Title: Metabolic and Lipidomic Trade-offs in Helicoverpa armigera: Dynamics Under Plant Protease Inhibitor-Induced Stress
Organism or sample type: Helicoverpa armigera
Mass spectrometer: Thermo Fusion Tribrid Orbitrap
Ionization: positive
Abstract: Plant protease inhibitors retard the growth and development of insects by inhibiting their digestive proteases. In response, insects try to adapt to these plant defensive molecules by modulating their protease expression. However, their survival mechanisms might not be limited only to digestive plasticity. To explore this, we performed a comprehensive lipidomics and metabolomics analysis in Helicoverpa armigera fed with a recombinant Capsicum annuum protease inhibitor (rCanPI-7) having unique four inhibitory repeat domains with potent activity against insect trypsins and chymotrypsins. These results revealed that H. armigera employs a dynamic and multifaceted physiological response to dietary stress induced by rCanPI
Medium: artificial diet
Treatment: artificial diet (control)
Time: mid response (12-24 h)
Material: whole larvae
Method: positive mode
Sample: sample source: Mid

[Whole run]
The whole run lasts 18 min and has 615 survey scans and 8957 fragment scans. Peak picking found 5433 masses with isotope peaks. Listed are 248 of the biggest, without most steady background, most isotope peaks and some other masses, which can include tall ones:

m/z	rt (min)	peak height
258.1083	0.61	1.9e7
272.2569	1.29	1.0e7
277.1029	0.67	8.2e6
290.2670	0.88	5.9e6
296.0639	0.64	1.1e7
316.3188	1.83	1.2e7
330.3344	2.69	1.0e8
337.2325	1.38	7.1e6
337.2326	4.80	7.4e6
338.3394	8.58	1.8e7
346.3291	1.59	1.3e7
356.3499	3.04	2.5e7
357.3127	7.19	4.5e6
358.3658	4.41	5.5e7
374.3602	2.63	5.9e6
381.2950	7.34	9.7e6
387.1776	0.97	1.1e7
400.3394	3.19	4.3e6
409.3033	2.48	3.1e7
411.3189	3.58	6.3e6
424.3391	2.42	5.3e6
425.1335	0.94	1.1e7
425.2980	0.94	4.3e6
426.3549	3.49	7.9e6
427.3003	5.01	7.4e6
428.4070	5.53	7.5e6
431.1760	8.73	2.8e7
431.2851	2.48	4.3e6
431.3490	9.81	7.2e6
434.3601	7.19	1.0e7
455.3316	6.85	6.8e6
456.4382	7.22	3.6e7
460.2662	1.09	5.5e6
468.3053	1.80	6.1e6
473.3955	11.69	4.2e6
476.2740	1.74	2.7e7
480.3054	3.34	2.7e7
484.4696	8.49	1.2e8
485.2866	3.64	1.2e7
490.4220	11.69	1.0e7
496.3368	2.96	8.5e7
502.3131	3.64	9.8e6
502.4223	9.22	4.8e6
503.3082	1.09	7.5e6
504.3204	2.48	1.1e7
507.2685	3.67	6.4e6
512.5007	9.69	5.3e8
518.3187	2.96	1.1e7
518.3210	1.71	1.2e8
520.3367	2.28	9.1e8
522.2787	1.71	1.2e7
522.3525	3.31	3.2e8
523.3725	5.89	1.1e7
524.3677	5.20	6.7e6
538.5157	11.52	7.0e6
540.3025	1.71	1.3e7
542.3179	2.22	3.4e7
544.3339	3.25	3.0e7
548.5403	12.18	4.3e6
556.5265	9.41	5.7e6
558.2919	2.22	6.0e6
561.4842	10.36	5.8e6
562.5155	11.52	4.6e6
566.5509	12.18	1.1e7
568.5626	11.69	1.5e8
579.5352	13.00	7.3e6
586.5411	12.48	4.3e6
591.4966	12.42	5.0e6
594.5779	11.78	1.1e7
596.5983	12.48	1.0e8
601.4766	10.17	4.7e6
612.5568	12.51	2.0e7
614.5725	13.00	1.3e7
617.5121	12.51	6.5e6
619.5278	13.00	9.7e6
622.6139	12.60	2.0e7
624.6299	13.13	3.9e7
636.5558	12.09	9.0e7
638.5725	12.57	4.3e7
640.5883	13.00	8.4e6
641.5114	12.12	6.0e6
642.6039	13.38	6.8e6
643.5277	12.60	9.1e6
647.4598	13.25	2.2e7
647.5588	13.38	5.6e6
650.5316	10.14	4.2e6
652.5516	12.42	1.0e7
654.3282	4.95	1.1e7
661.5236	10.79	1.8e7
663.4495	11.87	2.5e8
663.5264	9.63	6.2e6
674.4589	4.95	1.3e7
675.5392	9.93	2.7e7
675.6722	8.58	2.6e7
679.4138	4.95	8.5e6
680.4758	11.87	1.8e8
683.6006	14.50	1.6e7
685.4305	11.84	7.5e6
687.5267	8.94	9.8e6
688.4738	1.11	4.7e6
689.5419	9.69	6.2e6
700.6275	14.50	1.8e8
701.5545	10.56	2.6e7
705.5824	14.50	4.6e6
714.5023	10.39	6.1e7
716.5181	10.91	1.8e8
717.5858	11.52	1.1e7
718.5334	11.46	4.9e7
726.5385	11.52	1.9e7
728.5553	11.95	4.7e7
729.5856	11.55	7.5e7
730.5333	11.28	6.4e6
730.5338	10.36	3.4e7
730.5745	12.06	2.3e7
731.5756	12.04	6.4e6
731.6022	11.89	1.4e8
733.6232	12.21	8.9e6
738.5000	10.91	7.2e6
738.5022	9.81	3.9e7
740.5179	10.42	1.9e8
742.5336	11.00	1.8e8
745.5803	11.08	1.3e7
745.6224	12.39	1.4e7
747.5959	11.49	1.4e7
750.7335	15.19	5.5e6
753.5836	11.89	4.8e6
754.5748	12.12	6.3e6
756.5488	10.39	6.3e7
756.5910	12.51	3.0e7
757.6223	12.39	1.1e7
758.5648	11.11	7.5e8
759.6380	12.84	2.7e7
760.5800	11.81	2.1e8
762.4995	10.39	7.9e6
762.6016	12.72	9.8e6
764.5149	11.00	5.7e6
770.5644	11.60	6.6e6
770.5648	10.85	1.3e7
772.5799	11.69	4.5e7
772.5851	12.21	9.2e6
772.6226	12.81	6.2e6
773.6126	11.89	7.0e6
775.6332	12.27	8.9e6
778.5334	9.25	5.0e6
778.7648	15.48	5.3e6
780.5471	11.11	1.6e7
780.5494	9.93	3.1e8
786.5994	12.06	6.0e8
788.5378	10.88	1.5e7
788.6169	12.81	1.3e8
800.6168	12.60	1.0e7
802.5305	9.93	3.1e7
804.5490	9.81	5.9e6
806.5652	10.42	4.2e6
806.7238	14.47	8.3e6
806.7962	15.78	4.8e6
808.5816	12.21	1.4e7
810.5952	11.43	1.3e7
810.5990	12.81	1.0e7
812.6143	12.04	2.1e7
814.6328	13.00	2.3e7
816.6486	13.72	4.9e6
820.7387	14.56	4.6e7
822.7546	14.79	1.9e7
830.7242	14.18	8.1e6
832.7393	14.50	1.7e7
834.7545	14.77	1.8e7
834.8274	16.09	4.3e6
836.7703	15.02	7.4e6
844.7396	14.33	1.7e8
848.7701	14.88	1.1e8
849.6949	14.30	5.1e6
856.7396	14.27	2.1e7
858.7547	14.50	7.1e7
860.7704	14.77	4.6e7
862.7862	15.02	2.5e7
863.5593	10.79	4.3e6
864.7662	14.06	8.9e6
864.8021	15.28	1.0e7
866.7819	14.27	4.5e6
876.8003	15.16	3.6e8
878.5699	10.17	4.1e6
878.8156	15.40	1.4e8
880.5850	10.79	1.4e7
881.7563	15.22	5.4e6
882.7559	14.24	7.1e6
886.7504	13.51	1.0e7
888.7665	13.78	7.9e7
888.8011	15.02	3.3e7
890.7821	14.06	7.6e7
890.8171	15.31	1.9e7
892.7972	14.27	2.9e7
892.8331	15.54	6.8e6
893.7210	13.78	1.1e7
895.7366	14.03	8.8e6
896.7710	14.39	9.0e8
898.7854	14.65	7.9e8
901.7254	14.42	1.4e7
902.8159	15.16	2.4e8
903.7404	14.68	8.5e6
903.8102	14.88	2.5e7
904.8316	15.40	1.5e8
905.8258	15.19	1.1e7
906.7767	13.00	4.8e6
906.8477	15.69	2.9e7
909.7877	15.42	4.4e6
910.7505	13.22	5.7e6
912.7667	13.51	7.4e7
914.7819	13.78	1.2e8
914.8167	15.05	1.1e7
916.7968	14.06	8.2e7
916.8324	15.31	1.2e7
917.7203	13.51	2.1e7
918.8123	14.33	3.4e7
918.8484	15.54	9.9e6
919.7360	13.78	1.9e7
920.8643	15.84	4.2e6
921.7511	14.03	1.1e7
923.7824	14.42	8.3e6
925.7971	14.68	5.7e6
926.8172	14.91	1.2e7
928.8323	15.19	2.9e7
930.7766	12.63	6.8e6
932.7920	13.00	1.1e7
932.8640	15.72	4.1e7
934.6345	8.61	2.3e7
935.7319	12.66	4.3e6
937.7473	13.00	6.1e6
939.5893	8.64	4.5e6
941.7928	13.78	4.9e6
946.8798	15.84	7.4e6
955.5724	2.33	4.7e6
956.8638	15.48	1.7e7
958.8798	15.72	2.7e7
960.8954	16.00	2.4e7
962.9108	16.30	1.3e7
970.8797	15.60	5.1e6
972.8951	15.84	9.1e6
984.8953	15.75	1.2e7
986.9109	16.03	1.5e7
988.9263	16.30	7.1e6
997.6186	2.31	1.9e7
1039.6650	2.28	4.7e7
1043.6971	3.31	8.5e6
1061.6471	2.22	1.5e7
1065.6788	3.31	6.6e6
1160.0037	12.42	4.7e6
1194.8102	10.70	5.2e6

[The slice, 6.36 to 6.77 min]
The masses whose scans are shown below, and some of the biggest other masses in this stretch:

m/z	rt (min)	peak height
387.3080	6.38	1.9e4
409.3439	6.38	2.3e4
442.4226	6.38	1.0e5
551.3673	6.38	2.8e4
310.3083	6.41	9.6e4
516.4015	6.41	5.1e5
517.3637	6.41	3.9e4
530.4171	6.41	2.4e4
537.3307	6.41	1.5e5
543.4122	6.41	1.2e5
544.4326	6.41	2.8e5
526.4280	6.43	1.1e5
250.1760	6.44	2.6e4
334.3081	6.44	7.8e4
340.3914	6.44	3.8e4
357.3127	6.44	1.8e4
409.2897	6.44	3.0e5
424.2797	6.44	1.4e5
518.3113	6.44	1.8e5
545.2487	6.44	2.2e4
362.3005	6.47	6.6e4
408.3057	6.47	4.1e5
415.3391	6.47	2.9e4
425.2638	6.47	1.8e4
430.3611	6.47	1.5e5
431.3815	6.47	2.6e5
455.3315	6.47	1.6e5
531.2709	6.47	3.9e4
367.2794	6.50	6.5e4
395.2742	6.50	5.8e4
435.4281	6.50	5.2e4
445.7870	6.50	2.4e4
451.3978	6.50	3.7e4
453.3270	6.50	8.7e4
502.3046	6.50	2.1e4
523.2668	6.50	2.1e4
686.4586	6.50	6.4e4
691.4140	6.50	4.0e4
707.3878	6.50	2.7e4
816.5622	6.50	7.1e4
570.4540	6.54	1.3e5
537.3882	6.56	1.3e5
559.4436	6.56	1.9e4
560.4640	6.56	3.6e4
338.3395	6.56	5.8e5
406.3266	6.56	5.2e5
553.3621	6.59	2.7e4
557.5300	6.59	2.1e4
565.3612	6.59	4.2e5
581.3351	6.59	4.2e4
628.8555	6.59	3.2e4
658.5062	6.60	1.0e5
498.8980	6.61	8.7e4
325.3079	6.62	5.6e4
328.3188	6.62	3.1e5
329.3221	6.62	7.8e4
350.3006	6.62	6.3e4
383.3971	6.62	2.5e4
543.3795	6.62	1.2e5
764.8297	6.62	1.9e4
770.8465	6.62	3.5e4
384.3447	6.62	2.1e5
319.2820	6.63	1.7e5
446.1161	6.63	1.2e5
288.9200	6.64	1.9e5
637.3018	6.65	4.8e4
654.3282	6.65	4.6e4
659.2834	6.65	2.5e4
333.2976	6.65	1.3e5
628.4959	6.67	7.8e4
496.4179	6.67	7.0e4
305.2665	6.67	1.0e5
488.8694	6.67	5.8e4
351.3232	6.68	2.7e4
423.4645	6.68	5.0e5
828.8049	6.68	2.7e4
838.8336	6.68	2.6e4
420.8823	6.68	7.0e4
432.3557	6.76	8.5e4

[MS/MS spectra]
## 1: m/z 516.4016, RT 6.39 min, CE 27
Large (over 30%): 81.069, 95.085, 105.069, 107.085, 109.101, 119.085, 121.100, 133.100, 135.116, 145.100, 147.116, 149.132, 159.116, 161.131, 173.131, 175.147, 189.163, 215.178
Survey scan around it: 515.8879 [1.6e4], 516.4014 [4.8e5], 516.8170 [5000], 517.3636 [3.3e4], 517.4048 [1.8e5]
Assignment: C32H54NO4+; most likely C32H50O4 as [M+NH4]+. No structure assigned. Estimated probability 0.92.
Peak assignments: 215.178: C16H23+; 189.163: C14H21+; 175.147: C13H19+; 173.131: C13H17+; 161.131: C12H17+; 159.116: C12H15+; 149.132: C11H17+; 147.116: C11H15+; 145.100: C11H13+; 135.116: C10H15+; 133.100: C10H13+; 121.100: C9H13+; 119.085: C9H11+; 109.101: C8H13+; 107.085: C8H11+; 105.069: C8H9+; 95.085: C7H11+; 81.069: C6H9+

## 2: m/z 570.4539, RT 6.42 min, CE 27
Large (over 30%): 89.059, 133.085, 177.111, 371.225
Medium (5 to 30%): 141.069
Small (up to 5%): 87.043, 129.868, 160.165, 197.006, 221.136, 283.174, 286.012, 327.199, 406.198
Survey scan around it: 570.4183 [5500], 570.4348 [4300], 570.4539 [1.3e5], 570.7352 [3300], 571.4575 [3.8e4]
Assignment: C29H64NO9+; most likely C29H60O9 as [M+NH4]+. No structure assigned. Estimated probability 0.95. Likely class: Organooxygen compounds.
Ranked candidates for C29H60O9 [M+NH4]+: CCCCCCCCCCCC(C)OCCOCCOCCOCCOCCOCCOCCOCCO, p=0.26; CCCCCCCCCCCCCOCCOCCOCCOCCOCCOCCOCCOCCO, p=0.14; CCCCCCCCCCC(CC)OCCOCCOCCOCCOCCOCCOCCOCCO (in silico), p=0.04; CCCCCCC(CCCCCC)OCCOCCOCCOCCOCCOCCOCCOCCO (in silico), p=0.03; something else, p=0.53
Peak assignments: 371.225: C16H35O9+; 327.199: C14H31O8+; 283.174: C12H27O7+; 221.136: C10H21O5+; 177.111: C8H17O4+; 141.069: C11H9+; 133.085: C6H13O3+; 89.059: C4H9O2+; 87.043: C4H7O2+

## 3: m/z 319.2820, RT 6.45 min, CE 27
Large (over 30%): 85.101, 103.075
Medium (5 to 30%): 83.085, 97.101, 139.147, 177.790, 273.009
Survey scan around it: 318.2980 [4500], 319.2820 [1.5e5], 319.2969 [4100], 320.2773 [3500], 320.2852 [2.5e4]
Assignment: C18H39O4+; most likely C18H38O4 as [M+H]+. No structure assigned. Estimated probability 0.95. Likely class: Organooxygen compounds.
Ranked candidates for C18H38O4 [M+H]+: 1-[2-[2-(2-methoxyethoxy)ethoxy]ethoxy]undecane, CCCCCCCCCCCOCCOCCOCCOC, p=0.11; something else, p=0.89
Peak assignments: 139.147: C10H19+; 103.075: C5H11O2+; 97.101: C7H13+; 85.101: C6H13+; 83.085: C6H11+

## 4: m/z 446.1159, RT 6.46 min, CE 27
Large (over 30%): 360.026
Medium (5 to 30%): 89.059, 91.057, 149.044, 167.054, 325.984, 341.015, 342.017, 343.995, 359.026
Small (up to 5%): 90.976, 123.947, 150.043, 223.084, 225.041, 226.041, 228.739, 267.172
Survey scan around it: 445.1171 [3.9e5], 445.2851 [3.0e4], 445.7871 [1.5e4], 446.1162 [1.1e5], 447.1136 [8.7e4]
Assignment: Ion C19H25KN3O5S+; neutral C19H25N3O5S, RDBE 9; structure open.
Peak assignments: 360.026: C15H15KNO5S+ (C4H10N2 lost); 343.995: C14H11KNO5S+; 342.017: C15H13KNO4S+; 150.043: C5H9KN3+; 149.044: C5H9O5+; 91.057: C4H11S+

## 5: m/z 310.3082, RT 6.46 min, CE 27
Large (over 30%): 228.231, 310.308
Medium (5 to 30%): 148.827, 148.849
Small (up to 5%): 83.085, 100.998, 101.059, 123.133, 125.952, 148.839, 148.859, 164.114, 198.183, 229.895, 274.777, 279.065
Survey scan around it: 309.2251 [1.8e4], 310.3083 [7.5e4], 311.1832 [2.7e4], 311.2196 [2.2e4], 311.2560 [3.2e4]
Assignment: [M+H]+ of C20H39NO; a weak lead is N-cyclohexyltetradecanamide, CCCCCCCCCCCCCC(=O)NC1CCCCC1 or something close to it. Estimated probability 0.63.
Peak assignments: 310.308: C20H40NO+ (precursor); 228.231: C14H30NO+ (C6H10 lost)

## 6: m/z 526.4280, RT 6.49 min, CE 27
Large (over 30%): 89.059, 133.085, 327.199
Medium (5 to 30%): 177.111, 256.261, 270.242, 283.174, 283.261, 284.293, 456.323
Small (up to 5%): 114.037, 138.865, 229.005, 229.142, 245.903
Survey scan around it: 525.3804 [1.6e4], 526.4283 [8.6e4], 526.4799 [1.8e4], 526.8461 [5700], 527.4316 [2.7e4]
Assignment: C27H60NO8+; most likely C27H56O8 as [M+NH4]+. No structure assigned. Estimated probability 0.96. Likely class: Organooxygen compounds.
Ranked candidates for C27H56O8 [M+NH4]+: CCCCCCCCCCCCCOCCOCCOCCOCCOCCOCCOCCO, p=0.19; CCCCCCCCCCCC(C)OCCOCCOCCOCCOCCOCCOCCO (in silico), p=0.10; something else, p=0.71
Peak assignments: 327.199: C14H31O8+; 284.293: C18H38NO+; 283.261: C18H35O2+; 283.174: C12H27O7+; 270.242: C16H32NO2+; 256.261: C16H34NO+; 229.142: C12H21O4+

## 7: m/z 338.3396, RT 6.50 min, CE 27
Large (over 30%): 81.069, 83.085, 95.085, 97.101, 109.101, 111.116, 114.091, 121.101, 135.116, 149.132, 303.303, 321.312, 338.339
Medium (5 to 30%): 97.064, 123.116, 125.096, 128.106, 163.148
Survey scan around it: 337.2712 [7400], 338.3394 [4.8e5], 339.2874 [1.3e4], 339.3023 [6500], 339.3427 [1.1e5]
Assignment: Composition C22H44NO+; not identified further. Estimated probability 1.00. Likely class: Fatty Acyls. Possibly formed in the source.
Peak assignments: 338.339: C22H44NO+ (precursor); 321.312: C22H41O+ (NH3 lost); 303.303: C22H39+ (H2O + NH3 lost); 163.148: C12H19+; 149.132: C11H17+; 135.116: C10H15+; 128.106: C7H14NO+; 125.096: C8H13O+; 123.116: C9H15+; 121.101: C9H13+; 114.091: C6H12NO+; 111.116: C8H15+; 109.101: C8H13+; 97.101: C7H13+; 97.064: C6H9O+; 95.085: C7H11+; 83.085: C6H11+; 81.069: C6H9+

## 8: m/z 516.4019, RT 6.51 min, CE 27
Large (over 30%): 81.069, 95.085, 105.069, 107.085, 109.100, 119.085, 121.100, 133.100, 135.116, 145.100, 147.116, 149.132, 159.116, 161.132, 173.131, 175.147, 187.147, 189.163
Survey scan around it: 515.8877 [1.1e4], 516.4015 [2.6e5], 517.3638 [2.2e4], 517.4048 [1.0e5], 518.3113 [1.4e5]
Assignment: C32H54NO4+; most likely C32H50O4 as [M+NH4]+. No structure assigned. Estimated probability 0.92.
Peak assignments: 189.163: C14H21+; 187.147: C14H19+; 175.147: C13H19+; 173.131: C13H17+; 161.132: C12H17+; 159.116: C12H15+; 149.132: C11H17+; 147.116: C11H15+; 145.100: C11H13+; 135.116: C10H15+; 133.100: C10H13+; 121.100: C9H13+; 119.085: C9H11+; 109.100: C8H13+; 107.085: C8H11+; 105.069: C8H9+; 95.085: C7H11+; 81.069: C6H9+

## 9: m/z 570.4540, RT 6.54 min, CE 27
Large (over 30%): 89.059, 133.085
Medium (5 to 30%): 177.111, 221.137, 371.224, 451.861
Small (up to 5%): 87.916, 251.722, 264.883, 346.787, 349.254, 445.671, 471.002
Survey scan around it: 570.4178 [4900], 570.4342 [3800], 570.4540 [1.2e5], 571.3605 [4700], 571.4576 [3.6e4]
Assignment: C29H64NO9+; most likely C29H60O9 as [M+NH4]+. No structure assigned. Estimated probability 0.94. Likely class: Organooxygen compounds.
Ranked candidates for C29H60O9 [M+NH4]+: CCCCCCCCCCCC(C)OCCOCCOCCOCCOCCOCCOCCOCCO, p=0.26; CCCCCCCCCCCCCOCCOCCOCCOCCOCCOCCOCCOCCO, p=0.14; CCCCCCCCCCC(CC)OCCOCCOCCOCCOCCOCCOCCOCCO (in silico), p=0.04; CCCCCCC(CCCCCC)OCCOCCOCCOCCOCCOCCOCCOCCO (in silico), p=0.03; something else, p=0.53
Peak assignments: 371.224: C16H35O9+; 221.137: C10H21O5+; 177.111: C8H17O4+; 133.085: C6H13O3+; 89.059: C4H9O2+

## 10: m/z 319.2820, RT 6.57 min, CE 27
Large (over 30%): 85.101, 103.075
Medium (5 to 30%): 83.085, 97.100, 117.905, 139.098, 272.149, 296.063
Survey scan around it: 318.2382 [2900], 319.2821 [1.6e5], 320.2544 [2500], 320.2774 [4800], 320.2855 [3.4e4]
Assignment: C18H39O4+; most likely C18H38O4 as [M+H]+. No structure assigned. Estimated probability 0.95. Likely class: Organooxygen compounds.
Ranked candidates for C18H38O4 [M+H]+: 1-[2-[2-(2-methoxyethoxy)ethoxy]ethoxy]undecane, CCCCCCCCCCCOCCOCCOCCOC, p=0.11; something else, p=0.89
Peak assignments: 103.075: C5H11O2+; 97.100: C7H13+; 85.101: C6H13+; 83.085: C6H11+

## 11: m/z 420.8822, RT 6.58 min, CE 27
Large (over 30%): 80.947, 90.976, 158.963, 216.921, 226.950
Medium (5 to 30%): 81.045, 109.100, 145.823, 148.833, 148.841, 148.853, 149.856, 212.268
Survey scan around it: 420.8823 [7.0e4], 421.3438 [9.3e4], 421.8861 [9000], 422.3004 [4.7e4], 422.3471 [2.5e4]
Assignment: Reads as inorganic or metal-containing ion. Estimated probability 0.80. The spectrum may be mixed.

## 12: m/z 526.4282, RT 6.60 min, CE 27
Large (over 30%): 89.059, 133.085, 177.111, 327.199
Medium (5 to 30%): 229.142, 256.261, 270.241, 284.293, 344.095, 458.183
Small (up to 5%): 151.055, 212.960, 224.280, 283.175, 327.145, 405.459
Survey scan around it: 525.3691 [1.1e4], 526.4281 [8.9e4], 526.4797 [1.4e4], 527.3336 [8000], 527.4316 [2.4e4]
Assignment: C27H60NO8+; most likely C27H56O8 as [M+NH4]+. No structure assigned. Estimated probability 0.96. Likely class: Organooxygen compounds.
Ranked candidates for C27H56O8 [M+NH4]+: CCCCCCCCCCCCCOCCOCCOCCOCCOCCOCCOCCO, p=0.19; CCCCCCCCCCCC(C)OCCOCCOCCOCCOCCOCCOCCO (in silico), p=0.10; something else, p=0.71
Peak assignments: 327.199: C14H31O8+; 284.293: C18H38NO+; 283.175: C12H27O7+; 270.241: C16H32NO2+; 256.261: C16H34NO+; 229.142: C12H21O4+

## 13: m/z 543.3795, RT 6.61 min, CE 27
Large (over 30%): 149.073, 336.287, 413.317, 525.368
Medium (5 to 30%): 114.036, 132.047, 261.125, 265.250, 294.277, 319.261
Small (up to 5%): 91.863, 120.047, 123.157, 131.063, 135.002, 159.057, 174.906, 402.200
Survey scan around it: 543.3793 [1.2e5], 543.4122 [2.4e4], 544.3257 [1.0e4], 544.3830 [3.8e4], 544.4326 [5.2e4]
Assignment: C29H55N2O5S+; most likely C29H54N2O5S as [M+H]+. No structure assigned. Estimated probability 0.95. Likely class: Fatty Acyls.
Ranked candidates for C29H54N2O5S [M+H]+: CCCCCCCCC=CCCCCCCCC(=O)SCCNC(=O)CCNC(=O)C(O)C(C)(C)CO (in silico), p=0.17; something else, p=0.83
Peak assignments: 525.368: C29H53N2O4S+ (H2O lost); 336.287: C21H38NO2+; 294.277: C19H36NO+; 265.250: C18H33O+; 149.073: C5H13N2OS+; 132.047: C5H10NOS+; 131.063: C5H11N2S+; 114.036: C5H8NS+

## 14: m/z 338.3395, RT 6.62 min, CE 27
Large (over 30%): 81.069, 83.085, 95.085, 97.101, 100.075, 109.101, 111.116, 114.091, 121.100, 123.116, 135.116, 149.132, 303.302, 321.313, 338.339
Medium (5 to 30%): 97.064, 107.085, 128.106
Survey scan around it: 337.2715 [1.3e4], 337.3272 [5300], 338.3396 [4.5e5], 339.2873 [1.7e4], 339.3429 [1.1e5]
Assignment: Composition C22H44NO+; not identified further. Estimated probability 1.00. Likely class: Fatty Acyls. Possibly formed in the source.
Peak assignments: 338.339: C22H44NO+ (precursor); 321.313: C22H41O+ (NH3 lost); 303.302: C22H39+ (H2O + NH3 lost); 149.132: C11H17+; 135.116: C10H15+; 128.106: C7H14NO+; 123.116: C9H15+; 121.100: C9H13+; 114.091: C6H12NO+; 111.116: C8H15+; 109.101: C8H13+; 107.085: C8H11+; 100.075: C5H10NO+; 97.101: C7H13+; 97.064: C6H9O+; 95.085: C7H11+; 83.085: C6H11+; 81.069: C6H9+

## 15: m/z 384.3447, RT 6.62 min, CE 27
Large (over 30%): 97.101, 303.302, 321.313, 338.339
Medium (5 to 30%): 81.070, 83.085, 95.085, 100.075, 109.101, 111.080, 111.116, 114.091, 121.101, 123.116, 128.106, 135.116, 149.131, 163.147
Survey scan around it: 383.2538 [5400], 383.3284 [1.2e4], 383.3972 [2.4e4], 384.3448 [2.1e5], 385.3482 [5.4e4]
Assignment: C23H46NO3+; most likely C23H45NO3 as [M+H]+. No structure assigned. Estimated probability 0.93.
Ranked candidates for C23H45NO3 [M+H]+: 23-amino-23-oxotricosanoic acid, NC(=O)CCCCCCCCCCCCCCCCCCCCCC(=O)O, p=0.13; something else, p=0.87
Peak assignments: 338.339: C22H44NO+ (CH2O2 lost); 321.313: C22H41O+ (CH5NO2 lost); 303.302: C22H39+; 163.147: C12H19+; 149.131: C11H17+; 135.116: C10H15+; 128.106: C7H14NO+; 123.116: C9H15+; 121.101: C9H13+; 114.091: C6H12NO+; 111.116: C8H15+; 111.080: C7H11O+; 109.101: C8H13+; 100.075: C5H10NO+; 97.101: C7H13+; 95.085: C7H11+; 83.085: C6H11+; 81.070: C6H9+

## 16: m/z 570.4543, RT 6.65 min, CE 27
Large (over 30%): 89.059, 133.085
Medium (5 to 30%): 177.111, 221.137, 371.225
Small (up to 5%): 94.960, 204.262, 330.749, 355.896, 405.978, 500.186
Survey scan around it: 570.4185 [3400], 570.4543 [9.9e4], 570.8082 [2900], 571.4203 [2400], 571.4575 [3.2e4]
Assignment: C29H64NO9+; most likely C29H60O9 as [M+NH4]+. No structure assigned. Estimated probability 0.94. Likely class: Organooxygen compounds.
Ranked candidates for C29H60O9 [M+NH4]+: CCCCCCCCCCCC(C)OCCOCCOCCOCCOCCOCCOCCOCCO, p=0.26; CCCCCCCCCCCCCOCCOCCOCCOCCOCCOCCOCCOCCO, p=0.14; CCCCCCCCCCC(CC)OCCOCCOCCOCCOCCOCCOCCOCCO (in silico), p=0.04; CCCCCCC(CCCCCC)OCCOCCOCCOCCOCCOCCOCCOCCO (in silico), p=0.03; something else, p=0.53
Peak assignments: 371.225: C16H35O9+; 221.137: C10H21O5+; 177.111: C8H17O4+; 133.085: C6H13O3+; 89.059: C4H9O2+

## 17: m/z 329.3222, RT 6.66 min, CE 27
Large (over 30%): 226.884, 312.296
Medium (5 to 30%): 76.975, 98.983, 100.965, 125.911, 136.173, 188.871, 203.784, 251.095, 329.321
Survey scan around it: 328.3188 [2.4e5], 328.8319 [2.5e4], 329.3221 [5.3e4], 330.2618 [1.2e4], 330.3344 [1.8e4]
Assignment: Composition C20H42NO2+; not identified further. The selected precursor is its M+1 isotope peak.

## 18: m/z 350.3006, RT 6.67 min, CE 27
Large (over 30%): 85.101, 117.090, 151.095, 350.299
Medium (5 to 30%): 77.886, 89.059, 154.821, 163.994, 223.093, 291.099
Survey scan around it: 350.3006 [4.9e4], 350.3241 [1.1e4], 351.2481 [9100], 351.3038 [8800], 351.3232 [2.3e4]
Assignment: [M+Na]+ of C20H41NO2; a weak lead is NAE 18:0, CCCCCCCCCCCCCCCCCC(=O)NCCO or something close to it. Another ion of the same compound would help confirm this. Estimated probability 0.53.
Peak assignments: 350.299: C20H41NNaO2+ (precursor); 117.090: C6H13O2+; 85.101: C6H13+

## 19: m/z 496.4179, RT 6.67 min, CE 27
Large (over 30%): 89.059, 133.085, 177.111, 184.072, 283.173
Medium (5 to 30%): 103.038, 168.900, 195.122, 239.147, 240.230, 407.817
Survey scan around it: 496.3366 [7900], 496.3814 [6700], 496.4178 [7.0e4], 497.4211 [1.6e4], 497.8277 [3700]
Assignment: Fragments with one fitting formula: 103.038 C4H7O3+, 89.059 C4H9O2+. Formula: undetermined. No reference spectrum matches.

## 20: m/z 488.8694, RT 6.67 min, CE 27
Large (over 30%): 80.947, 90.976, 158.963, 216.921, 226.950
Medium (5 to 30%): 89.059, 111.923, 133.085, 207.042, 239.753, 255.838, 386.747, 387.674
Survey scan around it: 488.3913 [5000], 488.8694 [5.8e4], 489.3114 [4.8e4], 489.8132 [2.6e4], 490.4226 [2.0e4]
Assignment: Reads as inorganic or metal-containing ion. Estimated probability 0.80. The spectrum may be mixed.

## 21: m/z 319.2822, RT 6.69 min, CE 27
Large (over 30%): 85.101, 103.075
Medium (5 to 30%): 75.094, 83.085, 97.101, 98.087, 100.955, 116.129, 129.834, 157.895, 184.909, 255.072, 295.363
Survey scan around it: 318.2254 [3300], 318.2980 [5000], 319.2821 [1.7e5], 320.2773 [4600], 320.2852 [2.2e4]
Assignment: C18H39O4+; most likely C18H38O4 as [M+H]+. No structure assigned. Estimated probability 0.93. Likely class: Organooxygen compounds.
Ranked candidates for C18H38O4 [M+H]+: 1-[2-[2-(2-methoxyethoxy)ethoxy]ethoxy]undecane, CCCCCCCCCCCOCCOCCOCCOC, p=0.11; something else, p=0.89
Peak assignments: 103.075: C5H11O2+; 97.101: C7H13+; 85.101: C6H13+; 83.085: C6H11+

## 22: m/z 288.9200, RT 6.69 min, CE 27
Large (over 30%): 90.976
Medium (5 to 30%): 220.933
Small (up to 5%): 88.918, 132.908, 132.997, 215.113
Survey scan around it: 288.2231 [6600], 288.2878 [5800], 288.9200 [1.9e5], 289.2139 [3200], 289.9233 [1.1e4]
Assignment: Reads as inorganic or metal-containing ion. Estimated probability 0.65.

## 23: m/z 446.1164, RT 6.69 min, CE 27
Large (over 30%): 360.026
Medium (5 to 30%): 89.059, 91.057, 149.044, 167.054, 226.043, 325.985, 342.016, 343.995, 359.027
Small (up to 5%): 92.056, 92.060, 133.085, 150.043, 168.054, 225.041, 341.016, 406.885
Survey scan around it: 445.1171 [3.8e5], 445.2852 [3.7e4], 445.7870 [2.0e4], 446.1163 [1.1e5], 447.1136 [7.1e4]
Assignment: Fragments with one fitting formula: 89.059 C4H9O2+. Formula: undetermined. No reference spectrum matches. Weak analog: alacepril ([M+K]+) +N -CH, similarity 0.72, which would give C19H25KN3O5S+.

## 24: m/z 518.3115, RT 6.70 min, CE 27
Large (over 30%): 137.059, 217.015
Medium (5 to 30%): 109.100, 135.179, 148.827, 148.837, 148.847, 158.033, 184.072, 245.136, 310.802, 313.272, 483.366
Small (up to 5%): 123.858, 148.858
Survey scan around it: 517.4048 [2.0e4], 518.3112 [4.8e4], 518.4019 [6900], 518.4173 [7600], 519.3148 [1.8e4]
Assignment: C26H48NO7S+; most likely C26H44O7S as [M+NH4]+. No structure assigned. A better scan would help confirm this. Estimated probability 0.72.
Ranked candidates for C26H44O7S [M+NH4]+: CCCCCCCCCCCCCCCCCC(=O)OCc1ccc(OS(=O)(=O)O)c(OC)c1 (in silico), p=0.12; something else, p=0.88
Peak assignments: 313.272: C19H37O3+; 217.015: C8H9O5S+; 137.059: C8H9O2+; 109.100: C8H13+

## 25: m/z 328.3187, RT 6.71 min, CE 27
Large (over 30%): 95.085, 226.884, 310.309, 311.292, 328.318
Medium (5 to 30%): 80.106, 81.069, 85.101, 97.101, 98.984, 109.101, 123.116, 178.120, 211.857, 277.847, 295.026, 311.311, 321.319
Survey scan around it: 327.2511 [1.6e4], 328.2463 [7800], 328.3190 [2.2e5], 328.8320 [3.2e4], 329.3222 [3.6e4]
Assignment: Comes out with scan 18, and the two masses fit one molecule, C20H41NO2, as [M+Na]+ there and [M+H]+ here. [M+H]+ of C20H41NO2; a weak lead is NAE 18:0, CCCCCCCCCCCCCCCCCC(=O)NCCO or something close to it. Estimated probability 0.58.
Ranked candidates for C20H41NO2 [M+H]+: NAE 18:0, CCCCCCCCCCCCCCCCCC(=O)NCCO, p=0.34; something else, p=0.66
Peak assignments: 328.318: C20H42NO2+ (precursor); 311.292: C20H39O2+ (NH3 lost); 310.309: C20H40NO+ (H2O lost); 123.116: C9H15+; 109.101: C8H13+; 97.101: C7H13+; 95.085: C7H11+; 85.101: C6H13+; 81.069: C6H9+

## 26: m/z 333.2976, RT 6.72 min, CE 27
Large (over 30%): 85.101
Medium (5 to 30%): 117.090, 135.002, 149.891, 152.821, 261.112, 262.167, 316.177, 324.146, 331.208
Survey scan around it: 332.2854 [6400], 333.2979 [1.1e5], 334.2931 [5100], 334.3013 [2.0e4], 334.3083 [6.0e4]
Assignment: C19H41O4+; most likely C19H40O4 as [M+H]+. No structure assigned. A better scan would help confirm this. Estimated probability 0.72.
Peak assignments: 117.090: C6H13O2+; 85.101: C6H13+

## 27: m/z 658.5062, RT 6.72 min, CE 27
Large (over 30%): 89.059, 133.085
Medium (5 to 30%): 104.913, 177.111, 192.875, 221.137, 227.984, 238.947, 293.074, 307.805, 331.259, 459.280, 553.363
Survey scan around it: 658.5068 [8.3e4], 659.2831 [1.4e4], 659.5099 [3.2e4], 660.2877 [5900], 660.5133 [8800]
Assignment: C33H72NO11+; most likely C33H68O11 as [M+NH4]+. No structure assigned. Estimated probability 0.76. Likely class: Organooxygen compounds.
Ranked candidates for C33H68O11 [M+NH4]+: C13-Alcohol-10-ethoxylate, CCCCCCCCCCCCCOCCOCCOCCOCCOCCOCCOCCOCCOCCOCCO, p=0.23; CCCCCCCCCCCC(C)OCCOCCOCCOCCOCCOCCOCCOCCOCCOCCO, p=0.20; CC(C)CCCCCCCCCCOCCOCCOCCOCCOCCOCCOCCOCCOCCOCCO, p=0.05; something else, p=0.52
Peak assignments: 459.280: C20H43O11+; 331.259: C22H35O2+; 221.137: C10H21O5+; 177.111: C8H17O4+; 133.085: C6H13O3+; 89.059: C4H9O2+

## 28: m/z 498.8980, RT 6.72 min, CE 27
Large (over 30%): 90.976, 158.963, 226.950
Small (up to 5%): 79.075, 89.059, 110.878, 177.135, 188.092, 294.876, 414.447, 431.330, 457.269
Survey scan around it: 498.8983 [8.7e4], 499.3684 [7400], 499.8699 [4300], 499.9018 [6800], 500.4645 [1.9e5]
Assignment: Reads as salt cluster ion. Estimated probability 0.96.

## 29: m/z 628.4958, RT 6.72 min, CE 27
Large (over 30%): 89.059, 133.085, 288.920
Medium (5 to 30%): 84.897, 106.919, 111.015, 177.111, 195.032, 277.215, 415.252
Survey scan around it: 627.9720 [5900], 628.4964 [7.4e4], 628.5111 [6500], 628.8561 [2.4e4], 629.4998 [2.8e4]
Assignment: [M+NH4]+ of C32H66O10; a weak lead is CCCCCCCCCCCCCCOCCOCCOCCOCCOCCOCCOCCOCCOCCO or something close to it. Estimated probability 0.64. Likely class: Organooxygen compounds.
Peak assignments: 415.252: C18H39O10+; 277.215: C18H29O2+; 177.111: C8H17O4+; 133.085: C6H13O3+; 89.059: C4H9O2+

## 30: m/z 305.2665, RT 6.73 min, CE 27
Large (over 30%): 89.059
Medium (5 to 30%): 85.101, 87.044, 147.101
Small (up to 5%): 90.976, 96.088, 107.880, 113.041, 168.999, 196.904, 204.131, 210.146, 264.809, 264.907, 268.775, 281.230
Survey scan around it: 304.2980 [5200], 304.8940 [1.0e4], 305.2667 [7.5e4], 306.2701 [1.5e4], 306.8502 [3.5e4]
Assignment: C17H37O4+; most likely C17H36O4 as [M+H]+. No structure assigned. Estimated probability 0.92. Likely class: Organooxygen compounds. A better scan would help confirm this.
Ranked candidates for C17H36O4 [M+H]+: 2-[2-(2-undecoxyethoxy)ethoxy]ethanol, CCCCCCCCCCCOCCOCCOCCO, p=0.42; 2-[2-[2-(8-methyldecoxy)ethoxy]ethoxy]ethanol, CCC(C)CCCCCCCOCCOCCOCCO, p=0.04; something else, p=0.54
Peak assignments: 147.101: C7H15O3+; 87.044: C4H7O2+; 85.101: C6H13+

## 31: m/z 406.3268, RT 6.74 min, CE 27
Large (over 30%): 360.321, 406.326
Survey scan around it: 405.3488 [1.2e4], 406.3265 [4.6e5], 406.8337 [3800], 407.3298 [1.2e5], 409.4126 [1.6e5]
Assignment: Ion formula probably C23H45NNaO3+. A better scan would help confirm this. Estimated probability 0.70.
Ranked candidates for C23H45NO3 [M+Na]+: Serinolamide A, CCCCCCCCCCCCCC=CCCC(=O)N(C)C(CO)COC, p=0.17; something else, p=0.83
Peak assignments: 406.326: C23H45NNaO3+ (precursor); 360.321: C22H43NNaO+ (CH2O2 lost)

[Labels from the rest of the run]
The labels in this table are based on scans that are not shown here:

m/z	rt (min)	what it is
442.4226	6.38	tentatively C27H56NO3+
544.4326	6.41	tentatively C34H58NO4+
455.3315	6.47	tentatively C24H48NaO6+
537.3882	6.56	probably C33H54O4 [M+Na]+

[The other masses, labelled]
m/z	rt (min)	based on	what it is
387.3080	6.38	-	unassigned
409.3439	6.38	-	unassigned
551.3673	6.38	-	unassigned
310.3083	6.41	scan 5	tentatively N-cyclohexyltetradecanamide or an isomer, C20H39NO [M+H]+, usually a lab contaminant
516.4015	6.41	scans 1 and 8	probably C32H50O4 [M+NH4]+
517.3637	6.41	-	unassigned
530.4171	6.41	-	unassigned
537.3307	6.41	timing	probably [M+K]+ of the molecule that gives 516.4015 (C32H50O4)
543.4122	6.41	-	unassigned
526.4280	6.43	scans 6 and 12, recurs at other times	probably C27H56O8 [M+NH4]+ (perhaps background, or a peak's tail)
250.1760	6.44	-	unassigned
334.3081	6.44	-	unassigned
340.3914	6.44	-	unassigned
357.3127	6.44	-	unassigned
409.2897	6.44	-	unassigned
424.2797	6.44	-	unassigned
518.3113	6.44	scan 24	probably C26H44O7S [M+NH4]+
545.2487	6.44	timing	probably [M+2Na-H]+ of the molecule that gives 518.3113 (C26H44O7S)
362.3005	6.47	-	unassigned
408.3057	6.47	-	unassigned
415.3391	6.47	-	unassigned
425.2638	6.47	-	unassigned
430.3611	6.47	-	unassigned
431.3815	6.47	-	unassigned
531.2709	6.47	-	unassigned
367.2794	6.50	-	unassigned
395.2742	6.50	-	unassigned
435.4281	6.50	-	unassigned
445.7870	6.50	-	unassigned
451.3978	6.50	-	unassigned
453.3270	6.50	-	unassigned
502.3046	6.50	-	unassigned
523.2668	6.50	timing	probably [M+Na]+ of the molecule that gives 518.3113 (C26H44O7S)
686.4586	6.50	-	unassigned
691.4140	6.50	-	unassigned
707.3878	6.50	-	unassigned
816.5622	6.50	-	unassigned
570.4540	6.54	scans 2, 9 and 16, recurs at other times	probably C29H60O9 [M+NH4]+ (perhaps background, or a peak's tail)
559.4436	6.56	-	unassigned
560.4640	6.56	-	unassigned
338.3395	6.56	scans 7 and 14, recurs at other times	C22H44NO+ (perhaps background, or a peak's tail)
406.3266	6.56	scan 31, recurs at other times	tentatively C23H45NNaO3+ (perhaps background, or a peak's tail)
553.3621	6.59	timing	probably [M+K]+ of the molecule that gives 537.3882 (C33H54O4)
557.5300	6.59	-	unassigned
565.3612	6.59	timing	probably [M+Na]+ of the molecule that gives 543.3795 (C29H54N2O5S)
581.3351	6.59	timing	probably [M+K]+ of the molecule that gives 543.3795 (C29H54N2O5S)
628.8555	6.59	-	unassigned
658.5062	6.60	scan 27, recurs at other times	probably C33H68O11 [M+NH4]+ (perhaps background, or a peak's tail)
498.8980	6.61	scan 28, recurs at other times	probably a salt cluster ion (perhaps background, or a peak's tail)
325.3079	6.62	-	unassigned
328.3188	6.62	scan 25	tentatively NAE 18:0 or an isomer, C20H41NO2 [M+H]+
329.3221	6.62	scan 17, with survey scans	probably an isotope peak of 328.3188
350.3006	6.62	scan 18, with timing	probably [M+Na]+ of the molecule that gives 328.3188 (tentatively NAE 18:0 or an isomer)
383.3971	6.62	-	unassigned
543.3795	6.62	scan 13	probably C29H54N2O5S [M+H]+
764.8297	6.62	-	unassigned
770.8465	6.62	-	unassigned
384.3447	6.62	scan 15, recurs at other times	probably C23H45NO3 [M+H]+ (perhaps background, or a peak's tail)
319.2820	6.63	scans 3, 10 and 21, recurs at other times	probably C18H38O4 [M+H]+ (perhaps background, or a peak's tail)
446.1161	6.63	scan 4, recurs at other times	C19H25KN3O5S+ (perhaps background, or a peak's tail)
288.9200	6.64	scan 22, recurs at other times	probably an inorganic or metal-containing ion (perhaps background, or a peak's tail)
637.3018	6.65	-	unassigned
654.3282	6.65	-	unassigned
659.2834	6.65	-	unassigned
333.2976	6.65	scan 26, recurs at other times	probably C19H40O4 [M+H]+ (perhaps background, or a peak's tail)
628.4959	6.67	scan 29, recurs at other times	tentatively CCCCCCCCCCCCCCOCCOCCOCCOCCOCCOCCOCCOCCOCCO or an isomer, C32H66O10 [M+NH4]+, usually a lab contaminant (perhaps background, or a peak's tail)
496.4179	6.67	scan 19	unassigned
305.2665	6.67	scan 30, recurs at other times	probably C17H36O4 [M+H]+ (perhaps background, or a peak's tail)
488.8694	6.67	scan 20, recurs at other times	probably an inorganic or metal-containing ion (perhaps background, or a peak's tail)
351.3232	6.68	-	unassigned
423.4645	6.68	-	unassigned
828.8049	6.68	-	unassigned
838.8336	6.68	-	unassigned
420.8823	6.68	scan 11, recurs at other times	probably an inorganic or metal-containing ion (perhaps background, or a peak's tail)
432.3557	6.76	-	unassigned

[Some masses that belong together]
- At 6.41 min, 2 masses probably come from one molecule, C32H50O4: 516.4015 [M+NH4]+ and 537.3307 [M+K]+.
- At 6.44 min, 3 masses probably come from one molecule, C26H44O7S: 518.3113 [M+NH4]+, 523.2668 [M+Na]+ and 545.2487 [M+2Na-H]+.
- At 6.56 min, 2 masses probably come from one molecule, C33H54O4: 537.3882 [M+Na]+ and 553.3621 [M+K]+.
- At 6.62 min, 2 masses probably come from one molecule, tentatively NAE 18:0 or an isomer (C20H41NO2): 328.3188 [M+H]+ and 350.3006 [M+Na]+.
- At 6.62 min, 3 masses probably come from one molecule, C29H54N2O5S: 543.3795 [M+H]+, 565.3612 [M+Na]+ and 581.3351 [M+K]+.